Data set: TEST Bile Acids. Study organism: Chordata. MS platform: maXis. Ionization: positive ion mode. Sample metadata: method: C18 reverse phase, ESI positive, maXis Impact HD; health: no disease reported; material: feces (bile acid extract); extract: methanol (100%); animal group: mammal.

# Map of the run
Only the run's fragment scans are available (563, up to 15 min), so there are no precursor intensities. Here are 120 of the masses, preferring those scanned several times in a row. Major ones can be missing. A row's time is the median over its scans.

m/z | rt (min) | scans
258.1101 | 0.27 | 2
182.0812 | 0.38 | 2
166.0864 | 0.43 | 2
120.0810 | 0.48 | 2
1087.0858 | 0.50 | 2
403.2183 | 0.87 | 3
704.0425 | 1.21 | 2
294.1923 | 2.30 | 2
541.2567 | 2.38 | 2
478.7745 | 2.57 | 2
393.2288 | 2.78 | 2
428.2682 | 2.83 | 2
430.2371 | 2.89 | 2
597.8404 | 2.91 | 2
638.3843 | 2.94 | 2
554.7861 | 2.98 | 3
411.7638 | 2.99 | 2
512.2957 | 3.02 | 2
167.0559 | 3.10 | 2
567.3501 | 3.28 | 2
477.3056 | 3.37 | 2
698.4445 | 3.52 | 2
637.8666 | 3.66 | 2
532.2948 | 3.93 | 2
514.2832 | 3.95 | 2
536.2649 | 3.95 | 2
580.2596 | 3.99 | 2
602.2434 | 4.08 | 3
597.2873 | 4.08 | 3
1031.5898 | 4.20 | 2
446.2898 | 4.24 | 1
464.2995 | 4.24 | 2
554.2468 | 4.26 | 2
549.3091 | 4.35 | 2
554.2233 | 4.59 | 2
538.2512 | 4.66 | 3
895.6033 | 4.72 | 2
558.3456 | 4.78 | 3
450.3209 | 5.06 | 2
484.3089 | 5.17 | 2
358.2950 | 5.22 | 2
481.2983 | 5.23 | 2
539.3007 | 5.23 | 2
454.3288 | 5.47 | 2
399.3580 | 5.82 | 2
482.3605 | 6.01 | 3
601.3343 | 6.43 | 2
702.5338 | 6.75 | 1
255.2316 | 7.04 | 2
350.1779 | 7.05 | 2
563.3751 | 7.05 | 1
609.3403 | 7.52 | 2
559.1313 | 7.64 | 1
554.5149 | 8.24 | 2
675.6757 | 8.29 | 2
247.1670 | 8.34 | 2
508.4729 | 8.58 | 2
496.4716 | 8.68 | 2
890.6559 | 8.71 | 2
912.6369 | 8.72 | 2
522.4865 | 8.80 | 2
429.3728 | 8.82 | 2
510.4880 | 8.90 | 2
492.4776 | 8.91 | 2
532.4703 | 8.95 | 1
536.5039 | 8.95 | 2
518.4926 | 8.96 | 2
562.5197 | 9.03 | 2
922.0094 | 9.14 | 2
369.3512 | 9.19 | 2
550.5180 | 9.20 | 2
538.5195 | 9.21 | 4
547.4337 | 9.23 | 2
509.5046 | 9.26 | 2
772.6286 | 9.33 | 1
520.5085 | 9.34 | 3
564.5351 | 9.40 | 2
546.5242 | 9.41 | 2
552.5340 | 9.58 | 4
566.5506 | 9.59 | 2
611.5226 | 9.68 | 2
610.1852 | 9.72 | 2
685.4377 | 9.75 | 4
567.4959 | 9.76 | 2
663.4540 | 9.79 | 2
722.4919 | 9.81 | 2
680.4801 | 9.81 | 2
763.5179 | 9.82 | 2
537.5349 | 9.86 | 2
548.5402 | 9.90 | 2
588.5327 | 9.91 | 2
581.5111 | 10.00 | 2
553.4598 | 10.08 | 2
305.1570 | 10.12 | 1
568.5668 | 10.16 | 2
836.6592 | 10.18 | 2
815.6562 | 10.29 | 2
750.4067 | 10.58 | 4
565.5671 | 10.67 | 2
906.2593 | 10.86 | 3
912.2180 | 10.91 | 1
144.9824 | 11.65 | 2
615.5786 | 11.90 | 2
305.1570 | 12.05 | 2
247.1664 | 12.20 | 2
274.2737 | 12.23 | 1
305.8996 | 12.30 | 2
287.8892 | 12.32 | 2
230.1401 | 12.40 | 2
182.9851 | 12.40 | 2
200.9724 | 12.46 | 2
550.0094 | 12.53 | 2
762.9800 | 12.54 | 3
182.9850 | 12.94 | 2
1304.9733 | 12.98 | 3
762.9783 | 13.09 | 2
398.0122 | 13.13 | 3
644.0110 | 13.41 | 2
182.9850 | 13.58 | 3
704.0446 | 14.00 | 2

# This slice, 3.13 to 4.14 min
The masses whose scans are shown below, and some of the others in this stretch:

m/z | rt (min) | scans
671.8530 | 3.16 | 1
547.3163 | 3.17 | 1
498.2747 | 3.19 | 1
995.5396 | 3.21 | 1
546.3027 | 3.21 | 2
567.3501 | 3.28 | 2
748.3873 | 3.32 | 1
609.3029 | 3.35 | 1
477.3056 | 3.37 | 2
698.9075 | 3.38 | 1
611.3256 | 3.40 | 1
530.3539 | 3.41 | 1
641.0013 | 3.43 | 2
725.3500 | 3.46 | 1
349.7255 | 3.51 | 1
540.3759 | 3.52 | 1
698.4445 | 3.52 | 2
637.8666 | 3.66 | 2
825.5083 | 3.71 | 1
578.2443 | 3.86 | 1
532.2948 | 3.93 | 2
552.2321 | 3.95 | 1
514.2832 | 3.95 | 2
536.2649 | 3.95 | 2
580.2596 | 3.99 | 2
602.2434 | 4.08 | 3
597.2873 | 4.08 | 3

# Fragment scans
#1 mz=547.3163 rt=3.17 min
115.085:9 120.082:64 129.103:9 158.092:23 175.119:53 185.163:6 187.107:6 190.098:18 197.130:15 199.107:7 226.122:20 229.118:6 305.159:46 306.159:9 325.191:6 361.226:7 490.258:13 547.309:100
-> Fragments with one fitting formula: 158.092 C6H12N3O2+, 129.103 C6H13N2O+.

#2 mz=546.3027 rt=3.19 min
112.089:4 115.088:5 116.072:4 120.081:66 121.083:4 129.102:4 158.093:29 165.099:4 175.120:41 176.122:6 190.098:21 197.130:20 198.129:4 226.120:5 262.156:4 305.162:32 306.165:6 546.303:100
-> Fragments with one fitting formula: 158.093 C6H12N3O2+, 129.102 C6H13N2O+, 120.081 C8H10N+. Commonly read as 120.081 (phenylalanine immonium), though other structures fit.

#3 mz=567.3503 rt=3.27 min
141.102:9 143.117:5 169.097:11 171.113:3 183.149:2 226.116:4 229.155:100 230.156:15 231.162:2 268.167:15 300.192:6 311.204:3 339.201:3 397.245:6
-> Ion C27H47N6O7+, likely [M+H]+ of C27H46N6O7; structure open.
Annotated peaks:
397.245 = C19H33N4O5+
300.192 = C14H26N3O4+
229.155 = C11H21N2O3+
169.097 = C8H13N2O2+
143.117 = C7H15N2O+
141.102 = C7H13N2O+

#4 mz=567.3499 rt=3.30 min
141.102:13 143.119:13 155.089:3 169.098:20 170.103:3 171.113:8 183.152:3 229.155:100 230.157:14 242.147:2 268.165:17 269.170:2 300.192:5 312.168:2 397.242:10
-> Ion C27H47N6O7+, likely [M+H]+ of C27H46N6O7; structure open.
Annotated peaks:
397.242 = C14H33N6O7+
300.192 = C14H26N3O4+
268.165 = C13H22N3O3+
229.155 = C11H21N2O3+
171.113 = C8H15N2O2+
169.098 = C8H13N2O2+
143.119 = C7H15N2O+
141.102 = C7H13N2O+

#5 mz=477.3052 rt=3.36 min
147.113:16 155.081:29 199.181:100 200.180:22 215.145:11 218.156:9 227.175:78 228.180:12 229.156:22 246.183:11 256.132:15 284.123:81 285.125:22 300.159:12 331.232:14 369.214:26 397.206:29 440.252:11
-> Fragments with one fitting formula: 155.081 C7H11N2O2+, 147.113 C6H15N2O2+.

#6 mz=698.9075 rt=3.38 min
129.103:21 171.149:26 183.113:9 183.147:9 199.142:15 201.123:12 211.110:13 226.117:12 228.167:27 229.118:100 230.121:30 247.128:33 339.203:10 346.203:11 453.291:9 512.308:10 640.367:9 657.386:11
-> Fragments with one fitting formula: 171.149 C9H19N2O+, 129.103 C6H13N2O+.

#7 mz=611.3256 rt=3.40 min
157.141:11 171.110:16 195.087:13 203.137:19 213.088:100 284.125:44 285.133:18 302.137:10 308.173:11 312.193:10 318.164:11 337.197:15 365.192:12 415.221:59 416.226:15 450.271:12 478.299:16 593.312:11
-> Best formula C31H40F2N8O3 as [M+H]+; not identified further.
Annotated peaks:
450.271 = C28H34F2N3+
318.164 = C22H21FN+
308.173 = C14H22N5O3+
302.137 = C10H17FN7O3+
213.088 = C10H9N6+
195.087 = C8H11N4O2+

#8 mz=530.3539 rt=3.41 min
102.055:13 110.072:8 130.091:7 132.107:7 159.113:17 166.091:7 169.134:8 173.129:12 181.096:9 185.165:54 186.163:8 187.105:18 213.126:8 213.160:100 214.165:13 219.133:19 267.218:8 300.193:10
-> Fragments with one fitting formula: 159.113 C7H15N2O2+, 102.055 C4H8NO2+.

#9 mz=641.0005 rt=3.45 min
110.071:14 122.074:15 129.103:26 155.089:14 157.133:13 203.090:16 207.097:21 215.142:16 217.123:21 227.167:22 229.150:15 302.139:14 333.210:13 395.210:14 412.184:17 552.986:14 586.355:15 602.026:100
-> Fragments with one fitting formula: 129.103 C6H13N2O+, 110.071 C5H8N3+.

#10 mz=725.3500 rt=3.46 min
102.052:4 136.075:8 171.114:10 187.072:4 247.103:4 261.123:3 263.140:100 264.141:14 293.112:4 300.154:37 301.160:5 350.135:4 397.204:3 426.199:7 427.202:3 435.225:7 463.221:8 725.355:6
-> Ion C36H49N6O10+, likely [M+H]+ of C36H48N6O10; structure open.
Annotated peaks:
725.355 = C36H49N6O10+ (precursor)
435.225 = C21H31N4O6+
426.199 = C18H28N5O7+
300.154 = C11H20N6O4+•
263.140 = C14H19N2O3+
247.103 = C8H15N4O5+
136.075 = C8H10NO+
Possible structures for C36H48N6O10 [M+H]+ (probability):
CC(C)CC(NC(=O)C(N)CC(=O)O)C(=O)NC(C)C(=O)NC(Cc1ccc(O)cc1)C(=O)N1CCCC1C(=O)NC(Cc1ccccc1)C(=O)O (in silico) 12%
CC(NC(=O)C(NC(=O)C(Cc1ccc(O)cc1)NC(=O)C1CCCN1C(=O)C(N)Cc1ccccc1)C(C)C)C(=O)NC(CCC(=O)O)C(=O)O 8%
not listed 80%

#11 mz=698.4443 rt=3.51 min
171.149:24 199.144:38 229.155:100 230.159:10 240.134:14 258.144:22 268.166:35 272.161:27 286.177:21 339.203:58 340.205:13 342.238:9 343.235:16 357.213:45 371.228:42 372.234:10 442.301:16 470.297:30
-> Ion C33H60N7O9+, likely [M+H]+ of C33H59N7O9; structure open.
Annotated peaks:
470.297 = C22H40N5O6+
343.235 = C16H31N4O4+
339.203 = C16H27N4O4+
268.166 = C13H22N3O3+
258.144 = C11H20N3O4+
240.134 = C11H18N3O3+
229.155 = C11H21N2O3+
199.144 = C10H19N2O2+
171.149 = C9H19N2O+

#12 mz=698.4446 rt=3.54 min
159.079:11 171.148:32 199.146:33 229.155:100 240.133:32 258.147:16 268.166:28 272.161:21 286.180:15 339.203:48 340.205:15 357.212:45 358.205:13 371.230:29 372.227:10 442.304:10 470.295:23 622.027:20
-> Ion C33H60N7O9+, likely [M+H]+ of C33H59N7O9; structure open.
Annotated peaks:
442.304 = C21H40N5O5+
372.227 = C21H30N3O3+
358.205 = C10H28N7O7+
339.203 = C16H27N4O4+
286.180 = C18H24NO2+
268.166 = C13H22N3O3+
258.147 = C12H16N7+
240.133 = C9H16N6O2+•
229.155 = C11H21N2O3+
159.079 = C9H9N3+•

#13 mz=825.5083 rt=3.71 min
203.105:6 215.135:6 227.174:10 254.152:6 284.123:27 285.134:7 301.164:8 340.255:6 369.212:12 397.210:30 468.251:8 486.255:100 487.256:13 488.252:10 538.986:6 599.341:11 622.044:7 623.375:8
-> Best ion formula, uncertain: C39H69N8O11+.
Annotated peaks:
623.375 = C30H51N6O8+
486.255 = C21H36N5O8+
340.255 = C13H34N5O5+
301.164 = C15H25O6+
284.123 = C10H16N6O4+•
203.105 = C9H11N6+

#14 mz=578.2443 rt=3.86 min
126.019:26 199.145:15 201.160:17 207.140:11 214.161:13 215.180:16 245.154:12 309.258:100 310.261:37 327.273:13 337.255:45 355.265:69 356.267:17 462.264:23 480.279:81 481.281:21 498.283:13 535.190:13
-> Ion C26H44NO9S2+, likely [M+H]+ of C26H43NO9S2; structure open. Likely class: Steroids and steroid derivatives.
Annotated peaks:
535.190 = C23H37NO9S2+•
498.283 = C26H42O9+•
480.279 = C26H42NO5S+ (H2O4S lost)
337.255 = C21H37OS+
327.273 = C20H39OS+
309.258 = C23H33+
245.154 = C16H21O2+
215.180 = C16H23+
126.019 = C5H4NO3+
Possible structures for C26H43NO9S2 [M+H]+ (probability):
CC(CCC(=O)NCCS(=O)(=O)O)C1CCC2C3CCC4CC(OS(=O)(=O)O)CCC4(C)C3CC(=O)C12C (in silico) 15%
not listed 85%

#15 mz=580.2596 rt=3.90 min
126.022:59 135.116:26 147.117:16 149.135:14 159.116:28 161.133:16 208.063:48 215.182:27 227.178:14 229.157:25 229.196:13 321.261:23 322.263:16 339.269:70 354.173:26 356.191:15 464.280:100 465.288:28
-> Tentatively taurodeoxycholic acid 3-sulfate, CC(CCC(=O)NCCS(=O)(=O)O)C1CCC2C3CCC4CC(OS(=O)(=O)O)CCC4(C)C3CC(O)C12C (C26H45NO9S2, [M+H]+). Likely class: Steroids and steroid derivatives.
Annotated peaks:
465.288 = C23H45O7S+
356.191 = C14H30NO9+
354.173 = C18H28NO4S+
339.269 = C24H35O+
321.261 = C21H37S+
161.133 = C12H17+
147.117 = C11H15+
135.116 = C10H15+
126.022 = C2H8NO3S+
Possible structures for C26H45NO9S2 [M+H]+ (probability):
taurodeoxycholic acid 3-sulfate, CC(CCC(=O)NCCS(=O)(=O)O)C1CCC2C3CCC4CC(OS(=O)(=O)O)CCC4(C)C3CC(O)C12C 54%
Taurochenodeoxycholic acid 7-sulfate, CC(CCC(=O)NCCS(=O)(=O)O)C1CCC2C3C(OS(=O)(=O)O)CC4CC(O)CCC4(C)C3CCC12C 4%
not listed 42%

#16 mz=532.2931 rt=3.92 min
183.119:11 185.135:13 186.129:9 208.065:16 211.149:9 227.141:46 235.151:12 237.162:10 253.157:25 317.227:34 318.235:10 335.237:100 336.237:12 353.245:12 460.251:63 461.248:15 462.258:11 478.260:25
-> Ion C26H46NO8S+, likely [M+H]+ of C26H45NO8S; structure open. Likely class: Steroids and steroid derivatives.
Annotated peaks:
460.251 = C26H38NO4S+
336.237 = C16H34NO6+
335.237 = C24H31O+
317.227 = C24H29+
235.151 = C15H23S+
211.149 = C16H19+
208.065 = C7H14NO4S+
Possible structures for C26H45NO8S [M+H]+ (probability):
CC(CCC(=O)NCCS(=O)(=O)O)C1CCC2(O)C3C(O)CC4CC(O)CC(O)C4(C)C3CCC12C 4%
CC(CCC(=O)NCCS(=O)(=O)O)C1CCC2C3C(O)C(O)C4CC(O)CCC4(C)C3CC(O)C12C (in silico) 3%
CC(CCC(=O)NCCS(=O)(=O)O)C1CCC2C3C(O)CC4CC(O)CC(O)C4(C)C3CC(O)C12C (in silico) 3%
not listed 90%

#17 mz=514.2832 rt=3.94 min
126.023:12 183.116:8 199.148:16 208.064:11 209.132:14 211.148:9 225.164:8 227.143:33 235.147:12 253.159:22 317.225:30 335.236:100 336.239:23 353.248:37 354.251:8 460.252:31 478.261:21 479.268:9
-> Elutes with scan 16, and the two masses fit one molecule, C26H45NO8S, as [M+H]+ there and [M+H-H2O]+ here. Going by this scan only: [M+H]+ of C26H43NO7S, probably 7-oxo-taurodeoxycholate, CC(CCC(=O)NCCS(=O)(=O)O)C1CCC2C3C(=O)CC4CC(O)CCC4(C)C3CC(O)C12C.
Annotated peaks:
478.261 = C26H40NO5S+ (2 H2O lost)
460.252 = C26H38NO4S+ (3 H2O lost)
353.248 = C24H33O2+
335.236 = C24H31O+
317.225 = C24H29+
253.159 = C18H21O+
235.147 = C18H19+
227.143 = C16H19O+
225.164 = C17H21+
211.148 = C16H19+
209.132 = C16H17+
208.064 = C7H14NO4S+ (*C(C)CCC(=O)NCCS(=O)(=O)O)
199.148 = C15H19+
126.023 = C2H8NO3S+
Possible structures for C26H43NO7S [M+H]+ (probability):
7-oxo-taurodeoxycholate, CC(CCC(=O)NCCS(=O)(=O)O)C1CCC2C3C(=O)CC4CC(O)CCC4(C)C3CC(O)C12C 70%
not listed 30%

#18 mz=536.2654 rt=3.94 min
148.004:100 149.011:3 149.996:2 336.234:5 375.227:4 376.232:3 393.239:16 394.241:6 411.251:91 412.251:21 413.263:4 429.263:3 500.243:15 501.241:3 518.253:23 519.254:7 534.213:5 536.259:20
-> Elutes with scan 17, and the two masses fit one molecule, C26H43NO7S, as [M+H]+ there and [M+Na]+ here. So this ion is probably C26H43NNaO7S+.
Annotated peaks:
411.251 = C24H36NaO4+
148.004 = C2H7NNaO3S+

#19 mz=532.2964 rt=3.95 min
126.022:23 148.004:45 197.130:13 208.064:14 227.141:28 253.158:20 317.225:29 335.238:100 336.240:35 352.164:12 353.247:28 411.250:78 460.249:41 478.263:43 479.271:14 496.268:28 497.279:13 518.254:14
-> Best ion formula, uncertain: C26H46NO8S+.
Annotated peaks:
497.279 = C26H43NO6S+•
479.271 = C26H41NO5S+•
478.263 = C26H40NO5S+ (3 H2O lost)
460.249 = C23H40O7S+•
353.247 = C24H33O2+
335.238 = C24H31O+
253.158 = C18H21O+
208.064 = C7H14NO4S+
126.022 = C2H8NO3S+

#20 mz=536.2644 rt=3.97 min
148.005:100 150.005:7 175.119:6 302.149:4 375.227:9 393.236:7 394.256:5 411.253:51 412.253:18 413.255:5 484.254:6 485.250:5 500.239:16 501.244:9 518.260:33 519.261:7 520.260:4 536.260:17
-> Comes out with scan 17, and the two masses fit one molecule, C26H43NO7S, as [M+H]+ there and [M+Na]+ here. That would make the ion C26H43NNaO7S+.
Annotated peaks:
536.260 = C26H43NNaO7S+ (precursor)
412.253 = C22H38NO4S+
411.253 = C21H40NaO4S+
394.256 = C20H37NNaO5+
148.005 = C2H7NNaO3S+
Possible structures for C26H43NO7S [M+Na]+ (probability):
7-oxo-taurodeoxycholate, CC(CCC(=O)NCCS(=O)(=O)O)C1CCC2C3C(=O)CC4CC(O)CCC4(C)C3CC(O)C12C 23%
not listed 77%

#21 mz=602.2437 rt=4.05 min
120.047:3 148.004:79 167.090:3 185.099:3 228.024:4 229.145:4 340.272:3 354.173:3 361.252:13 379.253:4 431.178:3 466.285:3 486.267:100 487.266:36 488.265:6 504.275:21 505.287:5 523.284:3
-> taurodeoxycholic acid 3-sulfate, CC(CCC(=O)NCCS(=O)(=O)O)C1CCC2C3CCC4CC(OS(=O)(=O)O)CCC4(C)C3CC(O)C12C or a close isomer (C26H45NO9S2, [M+Na]+). Likely class: Steroids and steroid derivatives.
Annotated peaks:
504.275 = C26H43NNaO5S+ (H2O4S lost)
488.265 = C22H43NNaO7S+
148.004 = C2H7NNaO3S+
Possible structures for C26H45NO9S2 [M+Na]+ (probability):
taurodeoxycholic acid 3-sulfate, CC(CCC(=O)NCCS(=O)(=O)O)C1CCC2C3CCC4CC(OS(=O)(=O)O)CCC4(C)C3CC(O)C12C 35%
Taurochenodeoxycholic acid 3-sulfate, CC(CCC(=O)NCCS(=O)(=O)O)C1CCC2C3C(O)CC4CC(OS(=O)(=O)O)CCC4(C)C3CCC12C 8%
Taurochenodeoxycholic acid 7-sulfate, CC(CCC(=O)NCCS(=O)(=O)O)C1CCC2C3C(OS(=O)(=O)O)CC4CC(O)CCC4(C)C3CCC12C 5%
not listed 52%

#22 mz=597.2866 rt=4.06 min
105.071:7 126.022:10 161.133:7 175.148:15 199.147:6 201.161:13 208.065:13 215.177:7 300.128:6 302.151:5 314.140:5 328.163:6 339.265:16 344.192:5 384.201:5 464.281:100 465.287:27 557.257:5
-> Appears at about the same time as scan 21, and together they fit one molecule, C26H45NO9S2, as [M+Na]+ there and [M+NH4]+ here. Without that clue: Tentatively Taurochenodeoxycholic acid 3-sulfate, CC(CCC(=O)NCCS(=O)(=O)O)C1CCC2C3C(O)CC4CC(OS(=O)(=O)O)CCC4(C)C3CCC12C (C26H45NO9S2, [M+NH4]+).
Annotated peaks:
557.257 = C23H45N2O9S2+ (C3H4 lost)
344.192 = C13H30NO9+
339.265 = C19H35N2O3+
300.128 = C14H22NO4S+
208.065 = C7H14NO4S+
199.147 = C15H19+
175.148 = C13H19+
161.133 = C12H17+
126.022 = C2H8NO3S+
Possible structures for C26H45NO9S2 [M+NH4]+ (probability):
Taurochenodeoxycholic acid 3-sulfate, CC(CCC(=O)NCCS(=O)(=O)O)C1CCC2C3C(O)CC4CC(OS(=O)(=O)O)CCC4(C)C3CCC12C 58%
taurodeoxycholic acid 3-sulfate, CC(CCC(=O)NCCS(=O)(=O)O)C1CCC2C3CCC4CC(OS(=O)(=O)O)CCC4(C)C3CC(O)C12C 5%
Taurochenodeoxycholic acid 7-sulfate, CC(CCC(=O)NCCS(=O)(=O)O)C1CCC2C3C(OS(=O)(=O)O)CC4CC(O)CCC4(C)C3CCC12C 3%
not listed 34%

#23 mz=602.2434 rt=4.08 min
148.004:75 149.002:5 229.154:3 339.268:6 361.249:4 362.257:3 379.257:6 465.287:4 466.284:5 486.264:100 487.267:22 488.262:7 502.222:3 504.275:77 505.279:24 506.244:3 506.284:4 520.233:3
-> C26H45NO9S2, [M+Na]+, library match (level 2). SMILES CC(CCC(=O)NCCS(=O)(=O)O)C1CCC2C3CCC4CC(OS(=O)(=O)O)CCC4(C)C3CC(O)C12C Alternative with the same formula: CC(CCC(=O)NCCS(=O)(=O)O)C1CCC2C3C(O)CC4CC(OS(=O)(=O)O)CCC4(C)C3CCC12C.
Annotated peaks:
504.275 = C26H43NNaO5S+ (H2O4S lost)
466.284 = C22H44NO7S+
149.002 = C6H6NaOS+
148.004 = C2H7NNaO3S+

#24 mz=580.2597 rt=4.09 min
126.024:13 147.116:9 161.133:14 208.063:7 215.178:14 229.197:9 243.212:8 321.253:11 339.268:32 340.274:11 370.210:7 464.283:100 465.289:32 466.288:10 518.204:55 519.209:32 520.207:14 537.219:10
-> Best ion formula, uncertain: C26H46NO9S2+. This ion alone may not settle the call.

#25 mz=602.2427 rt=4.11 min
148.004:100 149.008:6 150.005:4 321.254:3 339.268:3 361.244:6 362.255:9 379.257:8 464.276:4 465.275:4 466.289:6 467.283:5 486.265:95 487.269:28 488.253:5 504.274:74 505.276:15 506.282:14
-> [M+Na]+ of C26H45NO9S2; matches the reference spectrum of CC(CCC(=O)NCCS(=O)(=O)O)C1CCC2C3CCC4CC(OS(=O)(=O)O)CCC4(C)C3CC(O)C12C.
Annotated peaks:
504.274 = C26H43NNaO5S+ (H2O4S lost)
486.265 = C25H42O7S+•
150.005 = C4H8NOS2+
148.004 = C2H7NNaO3S+

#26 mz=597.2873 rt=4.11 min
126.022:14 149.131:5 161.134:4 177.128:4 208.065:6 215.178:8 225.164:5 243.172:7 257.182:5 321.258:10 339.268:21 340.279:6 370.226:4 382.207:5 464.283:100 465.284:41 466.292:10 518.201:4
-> Elutes with scan 21, and together they fit one molecule, C26H45NO9S2, as [M+Na]+ there and [M+NH4]+ here. So this ion is probably C26H49N2O9S2+.

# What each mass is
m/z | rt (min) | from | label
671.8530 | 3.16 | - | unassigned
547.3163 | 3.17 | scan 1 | unassigned
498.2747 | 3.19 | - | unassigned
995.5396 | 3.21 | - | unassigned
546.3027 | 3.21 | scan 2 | unassigned
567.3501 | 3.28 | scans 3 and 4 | probably C27H46N6O7 [M+H]+
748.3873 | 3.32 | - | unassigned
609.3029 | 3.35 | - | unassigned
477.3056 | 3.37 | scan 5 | unassigned
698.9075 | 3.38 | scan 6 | unassigned
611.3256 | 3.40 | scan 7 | probably C31H40F2N8O3 [M+H]+
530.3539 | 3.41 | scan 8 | unassigned
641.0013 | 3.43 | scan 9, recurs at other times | unassigned (perhaps background, or a peak's tail)
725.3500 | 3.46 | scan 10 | probably C36H48N6O10 [M+H]+
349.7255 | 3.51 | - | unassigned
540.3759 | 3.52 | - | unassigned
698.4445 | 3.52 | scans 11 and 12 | probably C33H59N7O9 [M+H]+
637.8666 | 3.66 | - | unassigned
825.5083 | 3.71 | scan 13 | tentatively C39H69N8O11+
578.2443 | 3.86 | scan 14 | probably C26H43NO9S2 [M+H]+
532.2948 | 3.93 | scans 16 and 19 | probably C26H45NO8S [M+H]+
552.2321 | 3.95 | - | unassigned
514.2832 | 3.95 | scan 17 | likely 7-oxo-taurodeoxycholate, C26H43NO7S [M+H]+
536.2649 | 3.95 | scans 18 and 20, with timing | probably [M+Na]+ of the molecule that gives 514.2832 (likely 7-oxo-taurodeoxycholate)
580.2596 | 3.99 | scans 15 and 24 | tentatively taurodeoxycholic acid 3-sulfate, C26H45NO9S2 [M+H]+
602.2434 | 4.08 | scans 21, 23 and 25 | taurodeoxycholic acid 3-sulfate or an isomer, C26H45NO9S2 [M+Na]+
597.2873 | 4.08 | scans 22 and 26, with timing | tentatively Taurochenodeoxycholic acid 3-sulfate, C26H45NO9S2 [M+NH4]+, though it may just be [M+NH4]+ of the molecule that gives 602.2434 (taurodeoxycholic acid 3-sulfate or an isomer)

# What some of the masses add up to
- At 3.95 min, 2 masses probably come from one molecule, likely 7-oxo-taurodeoxycholate (C26H43NO7S): 514.2832 [M+H]+ and 536.2649 [M+Na]+.